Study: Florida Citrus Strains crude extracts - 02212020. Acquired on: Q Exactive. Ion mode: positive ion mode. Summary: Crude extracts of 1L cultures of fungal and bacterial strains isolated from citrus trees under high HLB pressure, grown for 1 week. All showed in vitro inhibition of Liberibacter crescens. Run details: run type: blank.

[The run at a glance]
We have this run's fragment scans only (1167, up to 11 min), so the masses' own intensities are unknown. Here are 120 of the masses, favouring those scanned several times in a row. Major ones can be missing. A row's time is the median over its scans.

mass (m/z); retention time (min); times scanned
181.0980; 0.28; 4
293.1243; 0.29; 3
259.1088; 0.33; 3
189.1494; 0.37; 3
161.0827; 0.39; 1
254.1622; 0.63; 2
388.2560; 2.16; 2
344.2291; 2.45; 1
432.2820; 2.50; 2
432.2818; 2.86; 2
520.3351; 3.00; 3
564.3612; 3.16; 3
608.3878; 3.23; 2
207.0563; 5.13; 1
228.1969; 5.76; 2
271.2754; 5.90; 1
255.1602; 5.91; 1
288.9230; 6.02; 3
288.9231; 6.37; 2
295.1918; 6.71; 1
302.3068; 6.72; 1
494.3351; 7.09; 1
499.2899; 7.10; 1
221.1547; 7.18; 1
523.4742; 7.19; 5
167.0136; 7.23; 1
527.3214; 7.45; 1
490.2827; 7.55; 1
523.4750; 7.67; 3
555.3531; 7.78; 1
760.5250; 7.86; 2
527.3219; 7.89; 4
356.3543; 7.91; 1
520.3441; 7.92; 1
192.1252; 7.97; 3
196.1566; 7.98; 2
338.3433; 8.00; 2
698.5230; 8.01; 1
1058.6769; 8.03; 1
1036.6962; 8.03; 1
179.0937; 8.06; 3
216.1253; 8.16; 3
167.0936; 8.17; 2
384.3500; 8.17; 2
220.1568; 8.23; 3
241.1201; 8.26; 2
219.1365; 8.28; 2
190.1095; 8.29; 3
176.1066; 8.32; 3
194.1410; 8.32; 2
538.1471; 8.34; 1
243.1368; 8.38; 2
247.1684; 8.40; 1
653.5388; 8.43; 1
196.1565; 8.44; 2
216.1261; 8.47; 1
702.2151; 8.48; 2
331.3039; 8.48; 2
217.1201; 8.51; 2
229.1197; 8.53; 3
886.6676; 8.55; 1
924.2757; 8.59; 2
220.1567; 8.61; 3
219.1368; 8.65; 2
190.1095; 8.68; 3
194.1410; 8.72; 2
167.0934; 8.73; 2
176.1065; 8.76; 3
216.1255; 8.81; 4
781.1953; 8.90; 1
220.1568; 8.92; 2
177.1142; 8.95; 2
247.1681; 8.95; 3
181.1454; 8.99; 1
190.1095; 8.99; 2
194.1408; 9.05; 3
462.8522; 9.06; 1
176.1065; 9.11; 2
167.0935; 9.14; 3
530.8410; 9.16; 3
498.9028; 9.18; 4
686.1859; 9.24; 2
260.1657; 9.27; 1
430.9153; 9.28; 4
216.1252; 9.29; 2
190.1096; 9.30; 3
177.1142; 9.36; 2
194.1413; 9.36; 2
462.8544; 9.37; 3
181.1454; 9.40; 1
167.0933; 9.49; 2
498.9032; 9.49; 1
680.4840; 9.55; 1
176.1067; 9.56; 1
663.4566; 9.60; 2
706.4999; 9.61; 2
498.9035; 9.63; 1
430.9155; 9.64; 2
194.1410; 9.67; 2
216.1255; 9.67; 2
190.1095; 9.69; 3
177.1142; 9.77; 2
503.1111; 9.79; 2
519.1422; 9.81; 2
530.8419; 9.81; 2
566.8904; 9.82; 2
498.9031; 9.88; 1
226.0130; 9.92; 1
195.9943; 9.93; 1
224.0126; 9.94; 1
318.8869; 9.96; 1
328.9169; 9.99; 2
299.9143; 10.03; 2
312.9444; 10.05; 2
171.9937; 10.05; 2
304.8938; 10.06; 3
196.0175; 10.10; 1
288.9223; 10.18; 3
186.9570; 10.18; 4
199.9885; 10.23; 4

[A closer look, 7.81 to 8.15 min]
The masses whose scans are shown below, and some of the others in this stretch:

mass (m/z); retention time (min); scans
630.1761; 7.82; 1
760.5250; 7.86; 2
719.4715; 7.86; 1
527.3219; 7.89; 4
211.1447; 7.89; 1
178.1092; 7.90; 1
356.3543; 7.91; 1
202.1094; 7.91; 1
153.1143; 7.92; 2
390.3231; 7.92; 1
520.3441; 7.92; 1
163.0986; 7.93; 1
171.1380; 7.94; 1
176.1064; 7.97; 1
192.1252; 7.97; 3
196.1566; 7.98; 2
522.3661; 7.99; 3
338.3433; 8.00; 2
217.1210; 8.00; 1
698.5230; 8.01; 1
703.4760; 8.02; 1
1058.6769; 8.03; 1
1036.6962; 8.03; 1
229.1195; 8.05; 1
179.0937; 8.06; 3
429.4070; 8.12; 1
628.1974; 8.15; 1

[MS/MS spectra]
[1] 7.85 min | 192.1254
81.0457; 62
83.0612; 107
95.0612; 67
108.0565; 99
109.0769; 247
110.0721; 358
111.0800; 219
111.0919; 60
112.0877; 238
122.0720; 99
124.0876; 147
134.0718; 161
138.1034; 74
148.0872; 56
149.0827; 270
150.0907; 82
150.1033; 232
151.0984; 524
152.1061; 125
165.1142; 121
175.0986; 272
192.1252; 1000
Composition C9H14N5+; not identified further. Confidence 0.98.
Fragment ions: m/z 192.1252 precursor | m/z 175.0986 C9H11N4+ (NH3 lost) | m/z 165.1142 C8H13N4+ (HCN lost) | m/z 152.1061 C7H12N4+• | m/z 151.0984 C7H11N4+ (C2H3N lost) | m/z 150.1033 C8H12N3+ (CH2N2 lost) | m/z 150.0907 C7H10N4+• | m/z 149.0827 C7H9N4+ (C2H5N lost) | m/z 148.0872 C8H10N3+ (CH4N2 lost) | m/z 138.1034 C7H12N3+ (C2H2N2 lost) | m/z 134.0718 C7H8N3+ (C2H6N2 lost) | m/z 124.0876 C6H10N3+ (C3H4N2 lost) | m/z 122.0720 C6H8N3+ (C3H6N2 lost) | m/z 112.0877 C5H10N3+ (C4H4N2 lost) | m/z 111.0919 C6H11N2+ (C3H3N3 lost) | m/z 110.0721 C5H8N3+ (C4H6N2 lost) | m/z 109.0769 C6H9N2+ (C3H5N3 lost) | m/z 108.0565 C5H6N3+ (C4H8N2 lost) | m/z 95.0612 C5H7N2+ (C4H7N3 lost) | m/z 83.0612 C4H7N2+ (C5H7N3 lost) | m/z 81.0457 C4H5N2+ (C5H9N3 lost)

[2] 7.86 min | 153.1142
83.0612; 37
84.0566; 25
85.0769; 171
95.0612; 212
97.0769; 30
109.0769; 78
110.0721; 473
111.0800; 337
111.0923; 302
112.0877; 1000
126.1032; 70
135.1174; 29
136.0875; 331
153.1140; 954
Composition C7H13N4+; not identified further. Confidence 1.00.
Fragment ions: m/z 153.1140 precursor | m/z 136.0875 C7H10N3+ (NH3 lost) | m/z 126.1032 C6H12N3+ (HCN lost) | m/z 112.0877 C5H10N3+ (C2H3N lost) | m/z 111.0923 C6H11N2+ (CH2N2 lost) | m/z 110.0721 C5H8N3+ (C2H5N lost) | m/z 109.0769 C6H9N2+ (CH4N2 lost) | m/z 95.0612 C5H7N2+ (C2H6N2 lost) | m/z 85.0769 C4H9N2+ (C3H4N2 lost)

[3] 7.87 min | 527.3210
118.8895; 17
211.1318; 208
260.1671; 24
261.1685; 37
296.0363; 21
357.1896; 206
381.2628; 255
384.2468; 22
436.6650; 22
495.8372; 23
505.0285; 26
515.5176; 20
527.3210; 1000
Tentatively Rha-C10-C10, CCCCCCCC(CC(=O)O)OC(=O)CC(CCCCCCC)OC1OC(C)C(O)C(O)C1O or a related isomer (C26H48O9, [M+Na]+). Confidence 0.61. Class: Fatty Acyls.
Fragment ions: m/z 527.3210 precursor | m/z 381.2628 C20H38NaO5+ (C6H10O4 lost) | m/z 357.1896 C16H30NaO7+ (C10H18O2 lost) | m/z 211.1318 C10H20NaO3+

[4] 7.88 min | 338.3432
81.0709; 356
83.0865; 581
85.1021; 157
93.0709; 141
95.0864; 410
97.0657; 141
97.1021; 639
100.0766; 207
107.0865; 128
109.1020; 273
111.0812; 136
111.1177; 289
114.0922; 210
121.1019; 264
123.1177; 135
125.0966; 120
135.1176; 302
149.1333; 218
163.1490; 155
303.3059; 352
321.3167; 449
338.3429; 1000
Composition C22H44NO+; not identified further. Confidence 1.00. Class: Fatty Acyls.
Fragment ions: m/z 338.3429 precursor | m/z 321.3167 C22H41O+ (NH3 lost) | m/z 303.3059 C22H39+ (H2O + NH3 lost) | m/z 163.1490 C12H19+ | m/z 149.1333 C11H17+ | m/z 135.1176 C10H15+ | m/z 125.0966 C8H13O+ | m/z 123.1177 C9H15+ | m/z 121.1019 C9H13+ | m/z 114.0922 C6H12NO+ | m/z 111.1177 C8H15+ | m/z 111.0812 C7H11O+ | m/z 109.1020 C8H13+ | m/z 107.0865 C8H11+ | m/z 100.0766 C5H10NO+ | m/z 97.1021 C7H13+ | m/z 97.0657 C6H9O+ | m/z 95.0864 C7H11+ | m/z 93.0709 C7H9+ | m/z 85.1021 C6H13+ | m/z 83.0865 C6H11+ | m/z 81.0709 C6H9+

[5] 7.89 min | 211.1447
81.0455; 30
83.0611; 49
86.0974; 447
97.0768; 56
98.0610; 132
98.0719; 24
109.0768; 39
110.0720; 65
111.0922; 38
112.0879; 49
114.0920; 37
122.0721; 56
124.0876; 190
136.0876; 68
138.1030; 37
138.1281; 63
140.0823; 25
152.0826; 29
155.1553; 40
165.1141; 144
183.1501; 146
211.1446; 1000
Composition C11H19N2O2+; not identified further. Confidence 0.96.
Fragment ions: m/z 211.1446 precursor | m/z 183.1501 C10H19N2O+ (CO lost) | m/z 155.1553 C9H19N2+ (C2O2 lost) | m/z 138.1281 C9H16N+ (C2H3NO2 lost) | m/z 114.0920 C6H12NO+ (C5H7NO lost) | m/z 111.0922 C6H11N2+ (C5H8O2 lost) | m/z 109.0768 C6H9N2+ (C5H10O2 lost) | m/z 98.0610 C5H8NO+ (C6H11NO lost) | m/z 97.0768 C5H9N2+ (C6H10O2 lost) | m/z 86.0974 C5H12N+ (C6H7NO2 lost) | m/z 83.0611 C4H7N2+ (C7H12O2 lost) | m/z 81.0455 C4H5N2+ (C7H14O2 lost)

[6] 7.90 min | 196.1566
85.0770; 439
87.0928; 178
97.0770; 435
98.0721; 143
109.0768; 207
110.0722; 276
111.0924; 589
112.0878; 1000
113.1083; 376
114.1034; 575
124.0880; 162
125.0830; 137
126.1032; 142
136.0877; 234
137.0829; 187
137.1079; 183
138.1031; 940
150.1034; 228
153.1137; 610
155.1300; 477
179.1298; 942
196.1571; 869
Composition C9H18N5+; not identified further. Confidence 0.98.
Fragment ions: m/z 196.1571 precursor | m/z 179.1298 C9H15N4+ (NH3 lost) | m/z 155.1300 C7H15N4+ (C2H3N lost) | m/z 153.1137 C7H13N4+ (C2H5N lost) | m/z 150.1034 C8H12N3+ (CH6N2 lost) | m/z 138.1031 C7H12N3+ (C2H6N2 lost) | m/z 137.1079 C8H13N2+ (CH5N3 lost) | m/z 137.0829 C6H9N4+ (C3H9N lost) | m/z 136.0877 C7H10N3+ (C2H8N2 lost) | m/z 126.1032 C6H12N3+ (C3H6N2 lost) | m/z 125.0830 C5H9N4+ (C4H9N lost) | m/z 124.0880 C6H10N3+ (C3H8N2 lost) | m/z 114.1034 C5H12N3+ (C4H6N2 lost) | m/z 113.1083 C6H13N2+ (C3H5N3 lost) | m/z 112.0878 C5H10N3+ (C4H8N2 lost) | m/z 111.0924 C6H11N2+ (C3H7N3 lost) | m/z 110.0722 C5H8N3+ (C4H10N2 lost) | m/z 109.0768 C6H9N2+ (C3H9N3 lost) | m/z 98.0721 C4H8N3+ (C5H10N2 lost) | m/z 97.0770 C5H9N2+ (C4H9N3 lost) | m/z 87.0928 C4H11N2+ (C5H7N3 lost) | m/z 85.0770 C4H9N2+ (C5H9N3 lost)

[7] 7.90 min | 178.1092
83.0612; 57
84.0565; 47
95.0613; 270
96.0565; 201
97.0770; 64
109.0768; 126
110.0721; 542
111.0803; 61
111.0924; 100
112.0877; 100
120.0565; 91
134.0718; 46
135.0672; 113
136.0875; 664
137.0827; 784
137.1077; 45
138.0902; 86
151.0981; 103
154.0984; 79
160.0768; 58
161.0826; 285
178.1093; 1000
Composition C8H12N5+; not identified further. Confidence 1.00.
Fragment ions: m/z 178.1093 precursor | m/z 161.0826 C8H9N4+ (NH3 lost) | m/z 151.0981 C7H11N4+ (HCN lost) | m/z 137.0827 C6H9N4+ (C2H3N lost) | m/z 136.0875 C7H10N3+ (CH2N2 lost) | m/z 135.0672 C6H7N4+ (C2H5N lost) | m/z 134.0718 C7H8N3+ (CH4N2 lost) | m/z 120.0565 C6H6N3+ (C2H6N2 lost) | m/z 112.0877 C5H10N3+ (C3H2N2 lost) | m/z 111.0924 C6H11N2+ (C2HN3 lost) | m/z 110.0721 C5H8N3+ (C3H4N2 lost) | m/z 109.0768 C6H9N2+ (C2H3N3 lost) | m/z 97.0770 C5H9N2+ (C3H3N3 lost) | m/z 96.0565 C4H6N3+ (C4H6N2 lost) | m/z 95.0613 C5H7N2+ (C3H5N3 lost) | m/z 84.0565 C3H6N3+ (C5H6N2 lost) | m/z 83.0612 C4H7N2+ (C4H5N3 lost)

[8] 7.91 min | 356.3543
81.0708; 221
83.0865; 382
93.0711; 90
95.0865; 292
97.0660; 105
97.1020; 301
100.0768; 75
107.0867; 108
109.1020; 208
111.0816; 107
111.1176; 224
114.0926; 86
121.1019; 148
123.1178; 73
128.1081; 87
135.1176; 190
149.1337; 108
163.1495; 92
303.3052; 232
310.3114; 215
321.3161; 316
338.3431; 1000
Composition C22H46NO2+; not identified further. Confidence 1.00. Class: Fatty Acyls.
Fragment ions: m/z 338.3431 C22H44NO+ (H2O lost) | m/z 321.3161 C22H41O+ (H2O + NH3 lost) | m/z 310.3114 C20H40NO+ (C2H6O lost) | m/z 163.1495 C12H19+ | m/z 149.1337 C11H17+ | m/z 135.1176 C10H15+ | m/z 128.1081 C7H14NO+ | m/z 123.1178 C9H15+ | m/z 121.1019 C9H13+ | m/z 114.0926 C6H12NO+ | m/z 111.1176 C8H15+ | m/z 111.0816 C7H11O+ | m/z 109.1020 C8H13+ | m/z 107.0867 C8H11+ | m/z 100.0768 C5H10NO+ | m/z 97.1020 C7H13+ | m/z 97.0660 C6H9O+ | m/z 95.0865 C7H11+ | m/z 93.0711 C7H9+ | m/z 83.0865 C6H11+ | m/z 81.0708 C6H9+

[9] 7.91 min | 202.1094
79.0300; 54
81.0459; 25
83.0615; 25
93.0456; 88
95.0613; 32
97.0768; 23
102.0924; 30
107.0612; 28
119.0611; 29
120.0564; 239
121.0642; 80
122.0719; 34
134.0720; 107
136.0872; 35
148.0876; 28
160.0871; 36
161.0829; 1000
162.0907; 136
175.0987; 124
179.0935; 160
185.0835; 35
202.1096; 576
Composition C10H12N5+; not identified further. Confidence 0.99.
Fragment ions: m/z 202.1096 precursor | m/z 175.0987 C9H11N4+ (HCN lost) | m/z 162.0907 C8H10N4+• | m/z 161.0829 C8H9N4+ (C2H3N lost) | m/z 134.0720 C7H8N3+ (C3H4N2 lost) | m/z 120.0564 C6H6N3+ (C4H6N2 lost) | m/z 93.0456 C5H5N2+ (C5H7N3 lost) | m/z 79.0300 C4H3N2+ (C6H9N3 lost)

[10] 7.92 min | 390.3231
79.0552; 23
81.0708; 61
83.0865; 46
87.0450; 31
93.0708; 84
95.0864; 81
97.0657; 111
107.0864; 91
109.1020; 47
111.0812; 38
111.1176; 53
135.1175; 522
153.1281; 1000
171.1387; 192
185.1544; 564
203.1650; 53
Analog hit: Bourgeanic acid | CCC(C)CC(C)C(O)C(C)C(=O)OC(C(C)CC(C)CC)C(C)C(=O)O | [M+NH4]+ | delta -14.0157 | -CH2. 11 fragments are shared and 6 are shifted. So [M+NH4]+ of C21H40O5. The formula is firmer than the structure.
Fragment ions: m/z 203.1650 C11H23O3+ (C10H21NO2 lost) | m/z 185.1544 C11H21O2+ | m/z 171.1387 C10H19O2+ | m/z 153.1281 C10H17O+ | m/z 135.1175 C10H15+ | m/z 111.1176 C8H15+ | m/z 111.0812 C7H11O+ | m/z 109.1020 C8H13+ | m/z 107.0864 C8H11+ | m/z 97.0657 C6H9O+ | m/z 95.0864 C7H11+ | m/z 93.0708 C7H9+ | m/z 83.0865 C6H11+ | m/z 81.0708 C6H9+ | m/z 79.0552 C6H7+

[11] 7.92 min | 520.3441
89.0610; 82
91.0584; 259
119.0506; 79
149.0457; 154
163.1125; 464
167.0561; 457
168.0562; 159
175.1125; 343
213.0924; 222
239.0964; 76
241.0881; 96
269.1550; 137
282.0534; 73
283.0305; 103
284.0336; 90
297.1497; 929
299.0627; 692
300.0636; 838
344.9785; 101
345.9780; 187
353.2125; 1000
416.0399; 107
Ion C33H46NO4+, likely [M+NH4]+ of C33H42O4; structure open. Confidence 0.94.
Fragment ions: m/z 353.2125 C23H29O3+ (C10H17NO lost) | m/z 297.1497 C19H21O3+ | m/z 269.1550 C18H21O2+ | m/z 241.0881 C15H13O3+ | m/z 213.0924 C14H13O2+ | m/z 175.1125 C12H15O+ | m/z 163.1125 C11H15O+ | m/z 119.0506 C8H7O+

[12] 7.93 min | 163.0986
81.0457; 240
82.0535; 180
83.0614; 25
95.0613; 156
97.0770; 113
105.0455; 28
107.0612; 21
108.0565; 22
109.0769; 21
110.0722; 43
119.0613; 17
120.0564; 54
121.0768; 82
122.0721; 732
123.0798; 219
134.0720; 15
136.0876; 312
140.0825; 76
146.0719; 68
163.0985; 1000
Composition C8H11N4+; not identified further. Confidence 1.00.
Fragment ions: m/z 163.0985 precursor | m/z 146.0719 C8H8N3+ (NH3 lost) | m/z 136.0876 C7H10N3+ (HCN lost) | m/z 123.0798 C6H9N3+• | m/z 122.0721 C6H8N3+ (C2H3N lost) | m/z 121.0768 C7H9N2+ (CH2N2 lost) | m/z 120.0564 C6H6N3+ (C2H5N lost) | m/z 110.0722 C5H8N3+ (C3H3N lost) | m/z 97.0770 C5H9N2+ (C3H2N2 lost) | m/z 95.0613 C5H7N2+ (C3H4N2 lost) | m/z 81.0457 C4H5N2+ (C4H6N2 lost)

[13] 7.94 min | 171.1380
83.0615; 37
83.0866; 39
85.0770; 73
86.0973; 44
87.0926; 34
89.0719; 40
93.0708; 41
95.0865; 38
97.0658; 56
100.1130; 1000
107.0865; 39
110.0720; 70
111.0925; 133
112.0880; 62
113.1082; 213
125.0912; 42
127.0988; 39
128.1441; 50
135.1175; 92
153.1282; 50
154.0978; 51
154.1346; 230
Ion C10H19O2+, likely [M+H]+ of C10H18O2; structure open. Much of the strong signal is not assigned to this ion.

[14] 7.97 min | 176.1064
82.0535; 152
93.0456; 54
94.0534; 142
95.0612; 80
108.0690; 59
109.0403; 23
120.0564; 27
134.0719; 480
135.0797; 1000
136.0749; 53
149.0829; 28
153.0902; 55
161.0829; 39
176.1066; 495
Fragments with one fitting formula: 134.0719 C7H8N3+.

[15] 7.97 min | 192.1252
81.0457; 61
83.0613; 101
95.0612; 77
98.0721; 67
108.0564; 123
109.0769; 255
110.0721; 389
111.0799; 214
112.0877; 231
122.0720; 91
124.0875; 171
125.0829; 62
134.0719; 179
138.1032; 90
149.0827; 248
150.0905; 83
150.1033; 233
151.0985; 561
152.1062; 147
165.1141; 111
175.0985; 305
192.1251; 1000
Composition C9H14N5+; not identified further. Confidence 1.00.
Fragment ions: m/z 192.1251 precursor | m/z 175.0985 C9H11N4+ (NH3 lost) | m/z 165.1141 C8H13N4+ (HCN lost) | m/z 152.1062 C7H12N4+• | m/z 151.0985 C7H11N4+ (C2H3N lost) | m/z 150.1033 C8H12N3+ (CH2N2 lost) | m/z 150.0905 C7H10N4+• | m/z 149.0827 C7H9N4+ (C2H5N lost) | m/z 138.1032 C7H12N3+ (C2H2N2 lost) | m/z 134.0719 C7H8N3+ (C2H6N2 lost) | m/z 125.0829 C5H9N4+ (C4H5N lost) | m/z 124.0875 C6H10N3+ (C3H4N2 lost) | m/z 122.0720 C6H8N3+ (C3H6N2 lost) | m/z 112.0877 C5H10N3+ (C4H4N2 lost) | m/z 110.0721 C5H8N3+ (C4H6N2 lost) | m/z 109.0769 C6H9N2+ (C3H5N3 lost) | m/z 108.0564 C5H6N3+ (C4H8N2 lost) | m/z 98.0721 C4H8N3+ (C5H6N2 lost) | m/z 95.0612 C5H7N2+ (C4H7N3 lost) | m/z 83.0613 C4H7N2+ (C5H7N3 lost) | m/z 81.0457 C4H5N2+ (C5H9N3 lost)

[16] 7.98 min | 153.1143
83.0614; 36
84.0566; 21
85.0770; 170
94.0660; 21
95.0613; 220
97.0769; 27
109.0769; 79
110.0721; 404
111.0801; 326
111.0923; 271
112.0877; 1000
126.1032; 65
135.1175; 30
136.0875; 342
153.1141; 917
Composition C7H13N4+; not identified further. Confidence 1.00.
Fragment ions: m/z 153.1141 precursor | m/z 136.0875 C7H10N3+ (NH3 lost) | m/z 126.1032 C6H12N3+ (HCN lost) | m/z 112.0877 C5H10N3+ (C2H3N lost) | m/z 111.0923 C6H11N2+ (CH2N2 lost) | m/z 110.0721 C5H8N3+ (C2H5N lost) | m/z 109.0769 C6H9N2+ (CH4N2 lost) | m/z 95.0613 C5H7N2+ (C2H6N2 lost) | m/z 85.0770 C4H9N2+ (C3H4N2 lost)

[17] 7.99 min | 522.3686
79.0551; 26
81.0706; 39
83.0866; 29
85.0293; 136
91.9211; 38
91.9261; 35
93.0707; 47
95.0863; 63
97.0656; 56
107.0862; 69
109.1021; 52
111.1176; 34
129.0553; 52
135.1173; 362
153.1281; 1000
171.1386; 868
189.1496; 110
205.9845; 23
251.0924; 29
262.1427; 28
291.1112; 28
Ion C26H52NO9+, likely [M+NH4]+ of C26H48O9; structure open. Confidence 1.00.
Fragment ions: m/z 189.1496 C10H21O3+ | m/z 171.1386 C10H19O2+ | m/z 153.1281 C10H17O+ | m/z 135.1173 C10H15+ | m/z 129.0553 C6H9O3+ | m/z 109.1021 C8H13+ | m/z 107.0862 C8H11+ | m/z 97.0656 C6H9O+ | m/z 95.0863 C7H11+ | m/z 93.0707 C7H9+ | m/z 85.0293 C4H5O2+

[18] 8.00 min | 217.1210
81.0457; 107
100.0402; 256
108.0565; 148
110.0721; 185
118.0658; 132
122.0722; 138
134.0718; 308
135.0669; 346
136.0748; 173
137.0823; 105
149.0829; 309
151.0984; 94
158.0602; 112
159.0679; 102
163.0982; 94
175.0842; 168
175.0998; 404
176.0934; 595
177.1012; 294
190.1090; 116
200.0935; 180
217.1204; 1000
Best ion formula, uncertain: C10H13N6+. Confidence 0.74.
Fragment ions: m/z 217.1204 precursor | m/z 200.0935 C10H10N5+ (NH3 lost) | m/z 190.1090 C9H12N5+ (HCN lost) | m/z 177.1012 C8H11N5+• | m/z 176.0934 C8H10N5+ (C2H3N lost) | m/z 175.0998 C9H11N4+ (CH2N2 lost) | m/z 163.0982 C8H11N4+ (C2H2N2 lost) | m/z 159.0679 C8H7N4+ (C2H6N2 lost) | m/z 158.0602 C8H6N4+• | m/z 151.0984 C7H11N4+ (C3H2N2 lost) | m/z 149.0829 C7H9N4+ (C3H4N2 lost) | m/z 137.0823 C6H9N4+ (C4H4N2 lost) | m/z 136.0748 C6H8N4+• | m/z 135.0669 C6H7N4+ (C4H6N2 lost) | m/z 134.0718 C7H8N3+ (C3H5N3 lost) | m/z 122.0722 C6H8N3+ (C4H5N3 lost) | m/z 110.0721 C5H8N3+ (C5H5N3 lost) | m/z 108.0565 C5H6N3+ (C5H7N3 lost) | m/z 81.0457 C4H5N2+ (C6H8N4 lost)

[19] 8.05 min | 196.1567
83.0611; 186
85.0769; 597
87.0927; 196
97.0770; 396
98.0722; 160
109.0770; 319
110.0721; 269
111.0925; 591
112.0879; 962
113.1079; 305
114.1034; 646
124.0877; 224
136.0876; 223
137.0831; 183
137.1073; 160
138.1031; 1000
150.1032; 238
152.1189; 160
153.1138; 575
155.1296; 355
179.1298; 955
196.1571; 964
Composition C9H18N5+; not identified further. Confidence 0.98.
Fragment ions: m/z 196.1571 precursor | m/z 179.1298 C9H15N4+ (NH3 lost) | m/z 155.1296 C7H15N4+ (C2H3N lost) | m/z 153.1138 C7H13N4+ (C2H5N lost) | m/z 152.1189 C8H14N3+ (CH4N2 lost) | m/z 150.1032 C8H12N3+ (CH6N2 lost) | m/z 138.1031 C7H12N3+ (C2H6N2 lost) | m/z 137.1073 C8H13N2+ (CH5N3 lost) | m/z 137.0831 C6H9N4+ (C3H9N lost) | m/z 136.0876 C7H10N3+ (C2H8N2 lost) | m/z 124.0877 C6H10N3+ (C3H8N2 lost) | m/z 114.1034 C5H12N3+ (C4H6N2 lost) | m/z 113.1079 C6H13N2+ (C3H5N3 lost) | m/z 112.0879 C5H10N3+ (C4H8N2 lost) | m/z 111.0925 C6H11N2+ (C3H7N3 lost) | m/z 110.0721 C5H8N3+ (C4H10N2 lost) | m/z 109.0770 C6H9N2+ (C3H9N3 lost) | m/z 98.0722 C4H8N3+ (C5H10N2 lost) | m/z 97.0770 C5H9N2+ (C4H9N3 lost) | m/z 87.0927 C4H11N2+ (C5H7N3 lost) | m/z 85.0769 C4H9N2+ (C5H9N3 lost) | m/z 83.0611 C4H7N2+ (C5H11N3 lost)

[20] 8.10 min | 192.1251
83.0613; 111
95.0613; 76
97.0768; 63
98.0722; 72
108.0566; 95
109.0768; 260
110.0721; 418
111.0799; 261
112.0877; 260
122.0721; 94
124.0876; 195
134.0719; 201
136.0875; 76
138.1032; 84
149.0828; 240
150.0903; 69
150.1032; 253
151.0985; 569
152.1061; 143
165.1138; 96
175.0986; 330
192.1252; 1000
Composition C9H14N5+; not identified further. Confidence 1.00.
Fragment ions: m/z 192.1252 precursor | m/z 175.0986 C9H11N4+ (NH3 lost) | m/z 165.1138 C8H13N4+ (HCN lost) | m/z 152.1061 C7H12N4+• | m/z 151.0985 C7H11N4+ (C2H3N lost) | m/z 150.1032 C8H12N3+ (CH2N2 lost) | m/z 150.0903 C7H10N4+• | m/z 149.0828 C7H9N4+ (C2H5N lost) | m/z 138.1032 C7H12N3+ (C2H2N2 lost) | m/z 136.0875 C7H10N3+ (C2H4N2 lost) | m/z 134.0719 C7H8N3+ (C2H6N2 lost) | m/z 124.0876 C6H10N3+ (C3H4N2 lost) | m/z 122.0721 C6H8N3+ (C3H6N2 lost) | m/z 112.0877 C5H10N3+ (C4H4N2 lost) | m/z 110.0721 C5H8N3+ (C4H6N2 lost) | m/z 109.0768 C6H9N2+ (C3H5N3 lost) | m/z 108.0566 C5H6N3+ (C4H8N2 lost) | m/z 98.0722 C4H8N3+ (C5H6N2 lost) | m/z 97.0768 C5H9N2+ (C4H5N3 lost) | m/z 95.0613 C5H7N2+ (C4H7N3 lost) | m/z 83.0613 C4H7N2+ (C5H7N3 lost)

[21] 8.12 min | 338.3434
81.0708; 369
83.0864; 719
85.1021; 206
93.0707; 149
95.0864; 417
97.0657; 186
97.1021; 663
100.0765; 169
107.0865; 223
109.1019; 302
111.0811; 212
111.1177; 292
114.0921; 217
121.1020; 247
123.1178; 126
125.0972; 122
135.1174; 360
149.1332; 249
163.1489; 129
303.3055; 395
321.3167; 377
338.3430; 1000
Composition C22H44NO+; not identified further. Confidence 1.00.
Fragment ions: m/z 338.3430 precursor | m/z 321.3167 C22H41O+ (NH3 lost) | m/z 303.3055 C22H39+ (H2O + NH3 lost) | m/z 163.1489 C12H19+ | m/z 149.1332 C11H17+ | m/z 135.1174 C10H15+ | m/z 125.0972 C8H13O+ | m/z 123.1178 C9H15+ | m/z 121.1020 C9H13+ | m/z 114.0921 C6H12NO+ | m/z 111.1177 C8H15+ | m/z 111.0811 C7H11O+ | m/z 109.1019 C8H13+ | m/z 107.0865 C8H11+ | m/z 100.0765 C5H10NO+ | m/z 97.1021 C7H13+ | m/z 97.0657 C6H9O+ | m/z 95.0864 C7H11+ | m/z 93.0707 C7H9+ | m/z 85.1021 C6H13+ | m/z 83.0864 C6H11+ | m/z 81.0708 C6H9+

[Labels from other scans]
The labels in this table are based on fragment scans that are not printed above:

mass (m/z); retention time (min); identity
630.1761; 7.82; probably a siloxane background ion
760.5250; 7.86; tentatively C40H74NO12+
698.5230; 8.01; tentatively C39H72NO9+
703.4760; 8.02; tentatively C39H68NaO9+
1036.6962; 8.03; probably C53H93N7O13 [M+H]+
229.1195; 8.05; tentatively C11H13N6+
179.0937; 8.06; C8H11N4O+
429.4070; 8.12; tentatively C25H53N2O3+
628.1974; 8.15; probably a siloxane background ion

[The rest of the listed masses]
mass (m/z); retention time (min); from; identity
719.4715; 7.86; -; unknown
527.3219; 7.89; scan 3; tentatively Rha-C10-C10 or an isomer, C26H48O9 [M+Na]+
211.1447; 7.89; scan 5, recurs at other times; C11H19N2O2+ (perhaps background, or a peak's tail)
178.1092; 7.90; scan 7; C8H12N5+
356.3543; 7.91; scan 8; C22H46NO2+
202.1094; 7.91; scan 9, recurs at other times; C10H12N5+ (perhaps background, or a peak's tail)
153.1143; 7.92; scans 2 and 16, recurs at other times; C7H13N4+ (perhaps background, or a peak's tail)
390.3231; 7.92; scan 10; probably C21H40O5 [M+NH4]+
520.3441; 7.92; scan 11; probably C33H42O4 [M+NH4]+
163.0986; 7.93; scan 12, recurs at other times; C8H11N4+ (perhaps background, or a peak's tail)
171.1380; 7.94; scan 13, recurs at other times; probably C10H18O2 [M+H]+ (the spectrum may be mixed) (perhaps background, or a peak's tail)
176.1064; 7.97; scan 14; unknown
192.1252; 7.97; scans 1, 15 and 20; C9H14N5+
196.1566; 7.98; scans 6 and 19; C9H18N5+
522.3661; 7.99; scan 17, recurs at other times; probably C26H48O9 [M+NH4]+ (perhaps background, or a peak's tail)
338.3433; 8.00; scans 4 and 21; C22H44NO+
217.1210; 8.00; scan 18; tentatively C10H13N6+
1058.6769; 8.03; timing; probably [M+Na]+ of the molecule that gives 1036.6962 (C53H93N7O13)

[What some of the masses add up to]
- At 8.03 min, 2 masses probably come from one molecule, C53H93N7O13: 1036.6962 [M+H]+ and 1058.6769 [M+Na]+.